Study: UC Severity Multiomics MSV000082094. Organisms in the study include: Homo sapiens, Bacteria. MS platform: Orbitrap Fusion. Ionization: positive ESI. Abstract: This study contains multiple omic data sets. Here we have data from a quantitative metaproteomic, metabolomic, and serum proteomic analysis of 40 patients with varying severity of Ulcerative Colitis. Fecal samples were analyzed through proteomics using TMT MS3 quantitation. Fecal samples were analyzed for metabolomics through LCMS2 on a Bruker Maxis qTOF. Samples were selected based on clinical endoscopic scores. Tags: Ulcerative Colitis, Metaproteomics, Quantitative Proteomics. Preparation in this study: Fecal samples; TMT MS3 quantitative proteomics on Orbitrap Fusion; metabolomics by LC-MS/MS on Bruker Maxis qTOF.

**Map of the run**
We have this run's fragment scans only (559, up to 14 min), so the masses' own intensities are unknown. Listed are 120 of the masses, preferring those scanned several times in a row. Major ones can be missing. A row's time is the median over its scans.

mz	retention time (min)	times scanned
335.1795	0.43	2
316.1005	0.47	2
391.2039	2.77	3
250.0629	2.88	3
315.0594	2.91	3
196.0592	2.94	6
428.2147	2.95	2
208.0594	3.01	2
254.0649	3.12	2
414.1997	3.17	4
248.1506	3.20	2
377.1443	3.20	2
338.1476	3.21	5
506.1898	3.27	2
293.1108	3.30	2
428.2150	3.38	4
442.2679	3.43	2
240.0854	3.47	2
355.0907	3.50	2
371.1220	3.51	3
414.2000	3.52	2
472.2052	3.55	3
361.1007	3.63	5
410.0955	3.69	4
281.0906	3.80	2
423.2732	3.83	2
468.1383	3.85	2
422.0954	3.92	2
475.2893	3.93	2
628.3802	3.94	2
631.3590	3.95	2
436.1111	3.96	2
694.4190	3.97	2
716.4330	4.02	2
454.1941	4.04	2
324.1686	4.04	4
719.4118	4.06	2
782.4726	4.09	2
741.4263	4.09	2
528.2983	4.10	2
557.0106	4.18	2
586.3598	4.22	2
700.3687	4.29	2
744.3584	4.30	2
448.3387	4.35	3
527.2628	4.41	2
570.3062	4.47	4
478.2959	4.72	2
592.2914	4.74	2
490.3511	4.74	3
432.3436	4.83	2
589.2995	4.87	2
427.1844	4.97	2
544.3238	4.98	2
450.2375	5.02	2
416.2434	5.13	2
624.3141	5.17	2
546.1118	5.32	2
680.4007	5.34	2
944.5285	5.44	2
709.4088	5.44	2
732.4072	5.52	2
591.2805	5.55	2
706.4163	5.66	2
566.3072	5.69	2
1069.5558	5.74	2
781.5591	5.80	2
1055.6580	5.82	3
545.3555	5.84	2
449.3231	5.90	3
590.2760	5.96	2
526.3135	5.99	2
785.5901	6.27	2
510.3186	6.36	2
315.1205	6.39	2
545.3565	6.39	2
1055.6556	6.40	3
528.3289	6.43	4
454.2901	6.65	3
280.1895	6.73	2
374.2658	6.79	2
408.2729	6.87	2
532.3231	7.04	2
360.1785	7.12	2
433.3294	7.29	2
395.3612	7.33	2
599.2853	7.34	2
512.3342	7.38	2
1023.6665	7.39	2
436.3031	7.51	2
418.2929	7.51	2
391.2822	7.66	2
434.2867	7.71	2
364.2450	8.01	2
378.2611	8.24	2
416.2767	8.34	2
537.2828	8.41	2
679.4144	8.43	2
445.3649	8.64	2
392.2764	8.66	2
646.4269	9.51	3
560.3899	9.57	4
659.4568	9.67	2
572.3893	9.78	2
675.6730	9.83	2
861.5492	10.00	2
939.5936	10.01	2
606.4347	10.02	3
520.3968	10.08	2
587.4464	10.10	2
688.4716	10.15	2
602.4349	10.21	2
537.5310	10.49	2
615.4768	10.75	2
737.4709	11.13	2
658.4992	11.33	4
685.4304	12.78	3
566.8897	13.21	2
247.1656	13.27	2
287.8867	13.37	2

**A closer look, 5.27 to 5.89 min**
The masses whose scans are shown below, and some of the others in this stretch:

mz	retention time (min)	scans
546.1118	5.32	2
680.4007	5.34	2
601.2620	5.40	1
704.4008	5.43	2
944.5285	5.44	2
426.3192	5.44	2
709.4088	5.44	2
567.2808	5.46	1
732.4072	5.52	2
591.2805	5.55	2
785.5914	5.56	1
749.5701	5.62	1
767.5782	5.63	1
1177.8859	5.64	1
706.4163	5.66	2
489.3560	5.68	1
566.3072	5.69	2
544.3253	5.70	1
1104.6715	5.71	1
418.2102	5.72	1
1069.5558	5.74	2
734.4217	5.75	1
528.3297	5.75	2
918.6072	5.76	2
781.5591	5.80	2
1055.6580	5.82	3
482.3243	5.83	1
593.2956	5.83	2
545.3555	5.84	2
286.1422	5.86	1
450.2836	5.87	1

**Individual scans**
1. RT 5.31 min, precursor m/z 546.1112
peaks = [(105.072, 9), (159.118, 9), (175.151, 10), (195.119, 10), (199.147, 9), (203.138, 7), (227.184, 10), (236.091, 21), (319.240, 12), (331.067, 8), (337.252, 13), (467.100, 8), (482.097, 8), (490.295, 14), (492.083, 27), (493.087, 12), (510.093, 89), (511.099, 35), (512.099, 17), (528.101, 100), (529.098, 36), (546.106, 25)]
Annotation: Likely formula C27H19N3O10 ([M+H]+, ion C27H20N3O10+). (p = 0.90).
Peaks: 528.101 C27H18N3O9+ (loss of H2O); 510.093 C27H16N3O8+ (loss of 2 H2O); 492.083 C27H14N3O7+ (loss of 3 H2O); 482.097 C26H16N3O7+ (loss of CH2O2 + H2O)

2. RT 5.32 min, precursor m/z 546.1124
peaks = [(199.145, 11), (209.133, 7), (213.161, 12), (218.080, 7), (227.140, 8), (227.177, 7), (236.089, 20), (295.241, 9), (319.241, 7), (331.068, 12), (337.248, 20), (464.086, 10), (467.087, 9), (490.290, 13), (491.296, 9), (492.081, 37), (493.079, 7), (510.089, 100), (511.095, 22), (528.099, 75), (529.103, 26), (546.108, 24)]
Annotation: Likely formula C27H19N3O10 ([M+H]+, ion C27H20N3O10+).

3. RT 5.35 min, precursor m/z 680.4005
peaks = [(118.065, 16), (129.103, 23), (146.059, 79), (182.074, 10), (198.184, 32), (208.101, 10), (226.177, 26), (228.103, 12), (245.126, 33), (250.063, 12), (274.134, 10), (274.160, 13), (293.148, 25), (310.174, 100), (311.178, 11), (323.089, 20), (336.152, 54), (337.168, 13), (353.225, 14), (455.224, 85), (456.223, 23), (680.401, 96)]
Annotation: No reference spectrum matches. No formula scored well. By mass alone: 118.065 C8H8N+.

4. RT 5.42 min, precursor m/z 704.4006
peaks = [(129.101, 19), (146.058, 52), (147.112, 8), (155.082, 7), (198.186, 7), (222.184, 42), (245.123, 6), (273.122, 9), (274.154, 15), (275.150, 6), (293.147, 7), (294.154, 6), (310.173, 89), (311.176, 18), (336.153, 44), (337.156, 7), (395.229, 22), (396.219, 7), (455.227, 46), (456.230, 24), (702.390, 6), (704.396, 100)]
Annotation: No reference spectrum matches. No formula scored well. By mass alone: 147.112 C6H15N2O2+.

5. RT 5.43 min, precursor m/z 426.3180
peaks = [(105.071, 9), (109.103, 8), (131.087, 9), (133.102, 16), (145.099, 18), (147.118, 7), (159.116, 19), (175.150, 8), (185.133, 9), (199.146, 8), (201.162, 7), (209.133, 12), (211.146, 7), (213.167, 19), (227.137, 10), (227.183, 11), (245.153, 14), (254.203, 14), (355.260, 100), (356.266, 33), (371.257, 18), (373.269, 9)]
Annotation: Composition C24H44NO5+; not identified further.

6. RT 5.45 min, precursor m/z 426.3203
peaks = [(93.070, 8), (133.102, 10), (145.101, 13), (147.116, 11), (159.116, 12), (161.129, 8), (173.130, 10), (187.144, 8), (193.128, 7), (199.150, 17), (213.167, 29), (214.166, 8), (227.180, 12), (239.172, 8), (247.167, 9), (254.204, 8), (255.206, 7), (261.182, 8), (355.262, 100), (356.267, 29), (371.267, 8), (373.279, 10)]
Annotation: Likely cholic acid, CC(CCC(=O)O)C1CCC2C3C(O)CC4CC(O)CCC4(C)C3CC(O)C12C or a close isomer (C24H40O5, [M+NH4]+). (p = 0.82). Likely class: Steroids and steroid derivatives. A better scan would help confirm this.
Chance of each structure for C24H40O5 [M+NH4]+: cholic acid, CC(CCC(=O)O)C1CCC2C3C(O)CC4CC(O)CCC4(C)C3CC(O)C12C: 0.17; avicholic acid, CC(CCC(=O)O)C1C(O)CC2C3C(O)CC4CC(O)CCC4(C)C3CCC21C: 0.09; CC(C(=O)O)C(C)C1CCC2C3C(O)CC4CC(O)CCC4(C)C3CC(O)C12C: 0.08; 3a,7a,14a-(OH)3-5b-cholanic acid, CC(CCC(=O)O)C1CCC2(O)C3C(O)CC4CC(O)CCC4(C)C3CCC12C: 0.06; CC(CCC(=O)O)C1CC(O)C2C3CCC4CC(O)CCC4(C)C3C(O)CC12C: 0.05; not listed: 0.55
Peaks: 355.262 C24H35O2+; 227.180 C17H23+; 159.116 C12H15+; 147.116 C11H15+; 145.101 C11H13+; 93.070 C7H9+

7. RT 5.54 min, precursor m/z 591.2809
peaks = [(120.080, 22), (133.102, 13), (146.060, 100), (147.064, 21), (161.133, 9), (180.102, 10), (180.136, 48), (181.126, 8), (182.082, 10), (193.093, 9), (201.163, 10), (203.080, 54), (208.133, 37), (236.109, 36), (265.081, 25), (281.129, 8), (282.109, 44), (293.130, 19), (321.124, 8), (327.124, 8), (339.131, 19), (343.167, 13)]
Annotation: Ion formula probably C32H39N4O7+. (p = 0.54).
Peaks: 327.124 C20H15N4O+; 321.124 C19H17N2O3+; 293.130 C18H17N2O2+; 282.109 C12H16N3O5+; 281.129 C17H17N2O2+; 265.081 C12H13N2O5+; 208.133 C12H18NO2+; 201.163 C15H21+; 193.093 C5H13N4O4+; 182.082 C9H12NO3+; 180.136 C9H16N4+•; 180.102 C10H14NO2+; 161.133 C12H17+; 146.060 C9H8NO+; 133.102 C10H13+; 120.080 C8H10N+

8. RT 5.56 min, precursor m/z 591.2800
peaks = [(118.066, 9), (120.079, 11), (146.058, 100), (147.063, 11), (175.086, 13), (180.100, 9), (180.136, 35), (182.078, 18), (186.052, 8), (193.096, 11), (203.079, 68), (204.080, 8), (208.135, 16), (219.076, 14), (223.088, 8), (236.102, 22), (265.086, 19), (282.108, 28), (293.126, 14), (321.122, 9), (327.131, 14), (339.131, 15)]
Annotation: Ion formula probably C32H39N4O7+. (p = 0.54).
Peaks: 339.131 C14H19N4O6+; 321.122 C19H17N2O3+; 293.126 C15H19NO5+•; 282.108 C12H16N3O5+; 265.086 C17H13O3+; 236.102 C11H14N3O3+; 223.088 C14H11N2O+; 219.076 C11H11N2O3+; 204.080 C15H10N+; 193.096 C10H13N2O2+; 180.136 C9H16N4+•; 175.086 C10H11N2O+

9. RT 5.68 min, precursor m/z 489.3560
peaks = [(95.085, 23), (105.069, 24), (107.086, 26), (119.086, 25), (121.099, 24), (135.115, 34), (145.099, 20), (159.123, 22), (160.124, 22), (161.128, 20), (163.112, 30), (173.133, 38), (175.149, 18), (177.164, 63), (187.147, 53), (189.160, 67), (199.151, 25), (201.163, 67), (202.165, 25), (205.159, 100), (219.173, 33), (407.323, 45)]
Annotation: Likely euscaphic acid, CC1CCC2(C(=O)O)CCC3(C)C(=CCC4C5(C)CC(O)C(O)C(C)(C)C5CCC43C)C2C1(C)O or a close isomer (C30H48O5, [M+H]+). (p = 0.89). Likely class: Prenol lipids.
Chance of each structure for C30H48O5 [M+H]+: euscaphic acid, CC1CCC2(C(=O)O)CCC3(C)C(=CCC4C5(C)CC(O)C(O)C(C)(C)C5CCC43C)C2C1(C)O: 0.47; arjunic acid, CC1(C)CCC2(C(=O)O)CCC3(C)C(=CCC4C5(C)CC(O)C(O)C(C)(C)C5CCC43C)C2C1O: 0.07; CC(C(=O)O)C1(O)CCC2C3=CCC4C5(C)CC(O)C(O)C(C)(C)C5CCC4(C)C3(C)CCC21C: 0.04; CC1(C)CCC2(C(=O)O)CCC3(C)C(=CCC4C5(C)CC(O)C(O)C(C)(C)C5CCC43C)C2(O)C1: 0.04; not listed: 0.38
Peaks: 219.173 C15H23O+; 205.159 C14H21O+; 201.163 C15H21+; 187.147 C14H19+; 177.164 C13H21+; 173.133 C13H17+; 163.112 C11H15O+; 160.124 C12H16+•; 119.086 C9H11+; 107.086 C8H11+; 95.085 C7H11+

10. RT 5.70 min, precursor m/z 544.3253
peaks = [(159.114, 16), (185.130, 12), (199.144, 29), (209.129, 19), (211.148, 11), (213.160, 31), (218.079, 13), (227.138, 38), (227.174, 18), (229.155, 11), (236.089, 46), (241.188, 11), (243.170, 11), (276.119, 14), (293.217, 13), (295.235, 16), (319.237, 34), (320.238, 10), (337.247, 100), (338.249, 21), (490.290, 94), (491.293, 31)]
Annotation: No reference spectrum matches. No formula scored well.

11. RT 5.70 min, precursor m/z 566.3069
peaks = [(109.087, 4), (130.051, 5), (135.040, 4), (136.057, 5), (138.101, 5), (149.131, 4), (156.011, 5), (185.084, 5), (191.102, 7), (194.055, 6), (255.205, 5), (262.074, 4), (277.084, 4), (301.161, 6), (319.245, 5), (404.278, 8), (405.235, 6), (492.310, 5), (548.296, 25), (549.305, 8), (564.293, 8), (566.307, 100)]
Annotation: Likely formula C31H45NO7 ([M+Na]+, ion C31H45NNaO7+). A better scan would help confirm this. (p = 0.83).
Chance of each structure for C31H45NO7 [M+Na]+: CC(CCC(=O)Nc1ccc(O)c(C(=O)O)c1)C1CCC2C3C(O)CC4CC(O)CCC4(C)C3CC(O)C12C (in silico): 0.14; not listed: 0.86
Peaks: 566.307 precursor; 549.305 C31H44NNaO6+•; 548.296 C31H43NNaO6+ (loss of H2O); 301.161 C13H26NaO6+; 185.084 C12H11NO+•; 130.051 C5H8NO3+

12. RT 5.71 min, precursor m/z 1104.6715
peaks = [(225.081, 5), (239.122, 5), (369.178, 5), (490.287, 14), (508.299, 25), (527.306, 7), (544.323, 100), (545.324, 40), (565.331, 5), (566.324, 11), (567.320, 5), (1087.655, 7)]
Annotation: Composition C62H94N3O14+; not identified further. Another ion of the same compound would help confirm this. Much of the strong signal is not assigned to this ion.

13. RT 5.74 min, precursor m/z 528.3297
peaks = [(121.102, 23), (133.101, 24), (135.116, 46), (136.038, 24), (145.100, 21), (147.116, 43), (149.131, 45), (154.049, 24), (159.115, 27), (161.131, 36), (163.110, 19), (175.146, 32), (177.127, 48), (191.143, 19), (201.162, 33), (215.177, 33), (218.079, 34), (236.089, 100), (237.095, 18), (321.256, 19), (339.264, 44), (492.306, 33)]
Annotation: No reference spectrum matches. No formula scored well. By mass alone: 147.116 C11H15+, 135.116 C10H15+, 133.101 C10H13+.

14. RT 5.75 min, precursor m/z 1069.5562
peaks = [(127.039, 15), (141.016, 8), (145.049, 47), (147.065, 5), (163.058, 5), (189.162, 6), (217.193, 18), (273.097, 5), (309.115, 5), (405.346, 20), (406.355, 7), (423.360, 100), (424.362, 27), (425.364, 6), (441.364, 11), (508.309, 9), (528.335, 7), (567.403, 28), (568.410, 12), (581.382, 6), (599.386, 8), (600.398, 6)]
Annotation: Likely Soyasaponin bg, CC1=C(O)C(=O)CC(OC2CC(C)(C)CC3C4=CCC5C6(C)CCC(OC7OC(C(=O)O)C(O)C(O)C7OC7OC(CO)C(O)C(O)C7OC7OC(C)C(O)C(O)C7O)C(C)(CO)C6CCC5(C)C4(C)CCC23C)O1 or a close isomer (C54H84O21, [M+H]+). A better scan would help confirm this. (p = 0.74).
Peaks: 423.360 C30H47O+; 273.097 C12H17O7+; 147.065 C6H11O4+; 145.049 C6H9O4+; 127.039 C6H7O3+

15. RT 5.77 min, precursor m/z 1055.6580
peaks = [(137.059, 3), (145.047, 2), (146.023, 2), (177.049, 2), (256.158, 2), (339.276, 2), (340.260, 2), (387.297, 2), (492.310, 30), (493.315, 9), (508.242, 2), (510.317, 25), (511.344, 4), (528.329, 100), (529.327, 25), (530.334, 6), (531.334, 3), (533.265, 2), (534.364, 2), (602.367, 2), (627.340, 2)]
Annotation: Ion formula probably C62H91N2O12+. Much of the strong signal is not assigned to this ion.

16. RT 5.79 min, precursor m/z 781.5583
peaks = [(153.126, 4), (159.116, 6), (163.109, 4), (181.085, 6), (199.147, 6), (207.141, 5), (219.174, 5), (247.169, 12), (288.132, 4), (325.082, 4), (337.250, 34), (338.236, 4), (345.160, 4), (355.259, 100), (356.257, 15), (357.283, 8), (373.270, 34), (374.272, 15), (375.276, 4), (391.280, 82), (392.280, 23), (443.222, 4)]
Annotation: Composition C48H77O8+; not identified further. Much of the strong signal is not assigned to this ion.

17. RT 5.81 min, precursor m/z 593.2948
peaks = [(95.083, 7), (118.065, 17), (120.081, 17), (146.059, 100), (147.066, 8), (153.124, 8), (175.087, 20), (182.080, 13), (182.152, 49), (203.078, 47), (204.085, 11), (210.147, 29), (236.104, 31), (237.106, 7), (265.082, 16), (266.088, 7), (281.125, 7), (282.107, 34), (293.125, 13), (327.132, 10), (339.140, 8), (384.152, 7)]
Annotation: Ion formula probably C32H41N4O7+. (p = 0.87).
Peaks: 293.125 C13H17N4O4+; 282.107 C12H16N3O5+; 265.082 C12H13N2O5+; 236.104 C11H14N3O3+; 210.147 C10H18N4O+•; 182.080 C9H12NO3+; 175.087 C10H11N2O+; 146.059 C7H6N4+•; 120.081 C8H10N+; 118.065 C8H8N+

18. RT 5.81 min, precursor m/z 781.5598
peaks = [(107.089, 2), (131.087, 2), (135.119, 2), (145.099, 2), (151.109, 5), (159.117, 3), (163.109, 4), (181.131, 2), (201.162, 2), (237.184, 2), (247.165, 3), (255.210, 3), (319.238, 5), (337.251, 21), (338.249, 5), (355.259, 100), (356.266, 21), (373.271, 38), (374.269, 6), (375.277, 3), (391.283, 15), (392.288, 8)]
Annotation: Composition C48H77O8+; not identified further. A better scan would help confirm this. Much of the strong signal is not assigned to this ion.

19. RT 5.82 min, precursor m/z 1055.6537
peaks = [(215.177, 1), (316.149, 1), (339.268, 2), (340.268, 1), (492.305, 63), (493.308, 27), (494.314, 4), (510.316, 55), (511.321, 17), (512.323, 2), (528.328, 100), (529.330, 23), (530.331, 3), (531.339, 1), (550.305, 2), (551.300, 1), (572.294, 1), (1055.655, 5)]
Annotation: Composition C62H91N2O12+; not identified further. (p = 0.92).
Peaks: 1055.655 precursor; 510.316 C38H40N+

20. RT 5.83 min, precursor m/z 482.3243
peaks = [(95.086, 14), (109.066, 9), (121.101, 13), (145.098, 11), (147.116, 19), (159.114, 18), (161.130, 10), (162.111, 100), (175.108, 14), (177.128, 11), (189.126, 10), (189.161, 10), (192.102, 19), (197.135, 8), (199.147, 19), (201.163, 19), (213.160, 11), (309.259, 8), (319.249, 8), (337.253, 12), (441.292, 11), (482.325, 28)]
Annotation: Ion formula probably C30H44NO4+. A better scan would help confirm this. (p = 0.65).
Peaks: 482.325 precursor; 337.253 C24H33O+ (loss of C6H11NO3); 309.259 C23H33+ (loss of C7H11NO4); 201.163 C15H21+; 199.147 C15H19+; 192.102 C11H14NO2+; 177.128 C12H17O+; 162.111 C7H16NO3+; 147.116 C11H15+; 121.101 C9H13+; 95.086 C7H11+

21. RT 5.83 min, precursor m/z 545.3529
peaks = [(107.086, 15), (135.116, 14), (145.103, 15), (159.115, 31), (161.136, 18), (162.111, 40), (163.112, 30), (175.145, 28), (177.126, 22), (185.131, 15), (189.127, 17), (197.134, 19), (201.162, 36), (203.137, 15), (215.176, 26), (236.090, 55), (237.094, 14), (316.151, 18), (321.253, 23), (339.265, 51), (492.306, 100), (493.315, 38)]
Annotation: Ion formula probably C31H49N2O6+. A better scan would help confirm this.

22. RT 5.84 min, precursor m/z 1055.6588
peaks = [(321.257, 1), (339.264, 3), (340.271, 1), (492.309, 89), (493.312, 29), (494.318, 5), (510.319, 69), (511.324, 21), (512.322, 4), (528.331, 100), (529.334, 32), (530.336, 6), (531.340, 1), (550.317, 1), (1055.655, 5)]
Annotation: Composition C62H91N2O12+; not identified further.

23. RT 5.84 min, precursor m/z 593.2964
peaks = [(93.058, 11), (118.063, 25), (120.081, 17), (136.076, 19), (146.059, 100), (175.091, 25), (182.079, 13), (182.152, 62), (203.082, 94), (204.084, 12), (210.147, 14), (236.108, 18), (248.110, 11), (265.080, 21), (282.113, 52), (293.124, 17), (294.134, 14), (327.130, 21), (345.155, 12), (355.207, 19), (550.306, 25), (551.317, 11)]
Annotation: Ion formula probably C32H41N4O7+. (p = 0.87).
Peaks: 355.207 C26H27O+; 345.155 C17H21N4O4+; 327.130 C13H19N4O6+; 294.134 C15H20NO5+; 293.124 C13H17N4O4+; 282.113 C17H16NO3+; 265.080 C12H13N2O5+; 236.108 C16H14NO+; 210.147 C10H18N4O+•; 203.082 C11H11N2O2+; 146.059 C9H8NO+; 136.076 C8H10NO+; 120.081 C8H10N+

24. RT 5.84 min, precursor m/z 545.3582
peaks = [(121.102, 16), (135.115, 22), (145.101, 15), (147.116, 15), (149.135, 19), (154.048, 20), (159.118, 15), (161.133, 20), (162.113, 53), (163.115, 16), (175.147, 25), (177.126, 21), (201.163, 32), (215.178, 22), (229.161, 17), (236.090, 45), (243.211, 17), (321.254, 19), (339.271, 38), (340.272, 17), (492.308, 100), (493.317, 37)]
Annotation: Likely formula C31H45NO6 ([M+NH4]+, ion C31H49N2O6+). (p = 0.76). Likely class: Steroids and steroid derivatives.
Chance of each structure for C31H45NO6 [M+NH4]+: CC(CCC(=O)Nc1ccc(O)c(C(=O)O)c1)C1CCC2C3C(O)CC4CC(O)CCC4(C)C3CCC12C: 0.21; not listed: 0.79
Peaks: 493.317 C31H43NO4+•; 492.308 C31H42NO4+ (loss of 2 H2O + NH3); 321.254 C19H33N2O2+; 243.211 C18H27+; 215.178 C16H23+; 201.163 C15H21+; 177.126 C12H17O+; 162.113 C7H16NO3+; 161.133 C12H17+; 147.116 C11H15+; 145.101 C11H13+

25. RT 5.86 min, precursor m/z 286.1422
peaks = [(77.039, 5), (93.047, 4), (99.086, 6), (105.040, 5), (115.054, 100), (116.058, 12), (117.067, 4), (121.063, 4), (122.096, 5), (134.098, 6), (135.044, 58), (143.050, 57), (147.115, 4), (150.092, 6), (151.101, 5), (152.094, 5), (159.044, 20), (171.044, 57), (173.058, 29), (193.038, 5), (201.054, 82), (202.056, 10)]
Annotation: Composition C17H20NO3+; not identified further. (p = 1.00).
Peaks: 201.054 C12H9O3+ (loss of C5H11N); 171.044 C11H7O2+ (loss of C6H13NO); 159.044 C10H7O2+ (loss of C7H13NO); 143.050 C10H7O+ (loss of C7H13NO2); 135.044 C8H7O2+ (loss of C9H13NO); 122.096 C8H12N+ (loss of C9H8O3); 115.054 C9H7+ (loss of C8H13NO3); 77.039 C6H5+

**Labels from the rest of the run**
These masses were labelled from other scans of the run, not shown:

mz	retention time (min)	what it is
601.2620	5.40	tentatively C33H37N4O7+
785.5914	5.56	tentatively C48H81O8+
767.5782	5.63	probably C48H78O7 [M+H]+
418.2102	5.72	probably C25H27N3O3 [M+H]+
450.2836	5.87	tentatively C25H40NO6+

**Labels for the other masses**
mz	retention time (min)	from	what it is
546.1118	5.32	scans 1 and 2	probably C27H19N3O10 [M+H]+
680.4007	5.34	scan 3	unknown
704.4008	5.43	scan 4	unknown
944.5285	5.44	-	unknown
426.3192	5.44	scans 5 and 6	likely cholic acid or an isomer, C24H40O5 [M+NH4]+
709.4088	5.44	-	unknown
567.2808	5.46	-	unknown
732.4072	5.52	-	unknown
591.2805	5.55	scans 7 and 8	tentatively C32H39N4O7+
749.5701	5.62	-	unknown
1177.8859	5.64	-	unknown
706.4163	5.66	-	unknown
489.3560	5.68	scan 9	likely euscaphic acid or an isomer, C30H48O5 [M+H]+
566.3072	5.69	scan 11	probably C31H45NO7 [M+Na]+
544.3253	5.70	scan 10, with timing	probably [M+H]+ of the molecule that gives 566.3072 (C31H45NO7)
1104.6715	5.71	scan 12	probably C62H94N3O14+ (the spectrum may be mixed)
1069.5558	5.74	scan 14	likely Soyasaponin bg or an isomer, C54H84O21 [M+H]+
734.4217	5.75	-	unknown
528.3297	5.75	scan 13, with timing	probably [M+H]+ of the molecule that gives 545.3555 (C31H45NO6)
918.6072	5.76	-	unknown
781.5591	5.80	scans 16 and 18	probably C48H77O8+ (the spectrum may be mixed)
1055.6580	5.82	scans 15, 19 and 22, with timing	probably [2M+H]+ of the molecule that gives 545.3555 (C31H45NO6)
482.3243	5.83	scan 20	tentatively C30H44NO4+
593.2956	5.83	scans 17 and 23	tentatively C32H41N4O7+
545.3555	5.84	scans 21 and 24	probably C31H45NO6 [M+NH4]+
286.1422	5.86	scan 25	C17H20NO3+

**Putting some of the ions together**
- At 5.69 min, 2 masses probably come from one molecule, C31H45NO7: 566.3072 [M+Na]+ and 544.3253 [M+H]+.
- At 5.84 min, 3 masses probably come from one molecule, C31H45NO6: 545.3555 [M+NH4]+, 528.3297 [M+H]+ and 1055.6580 [2M+H]+.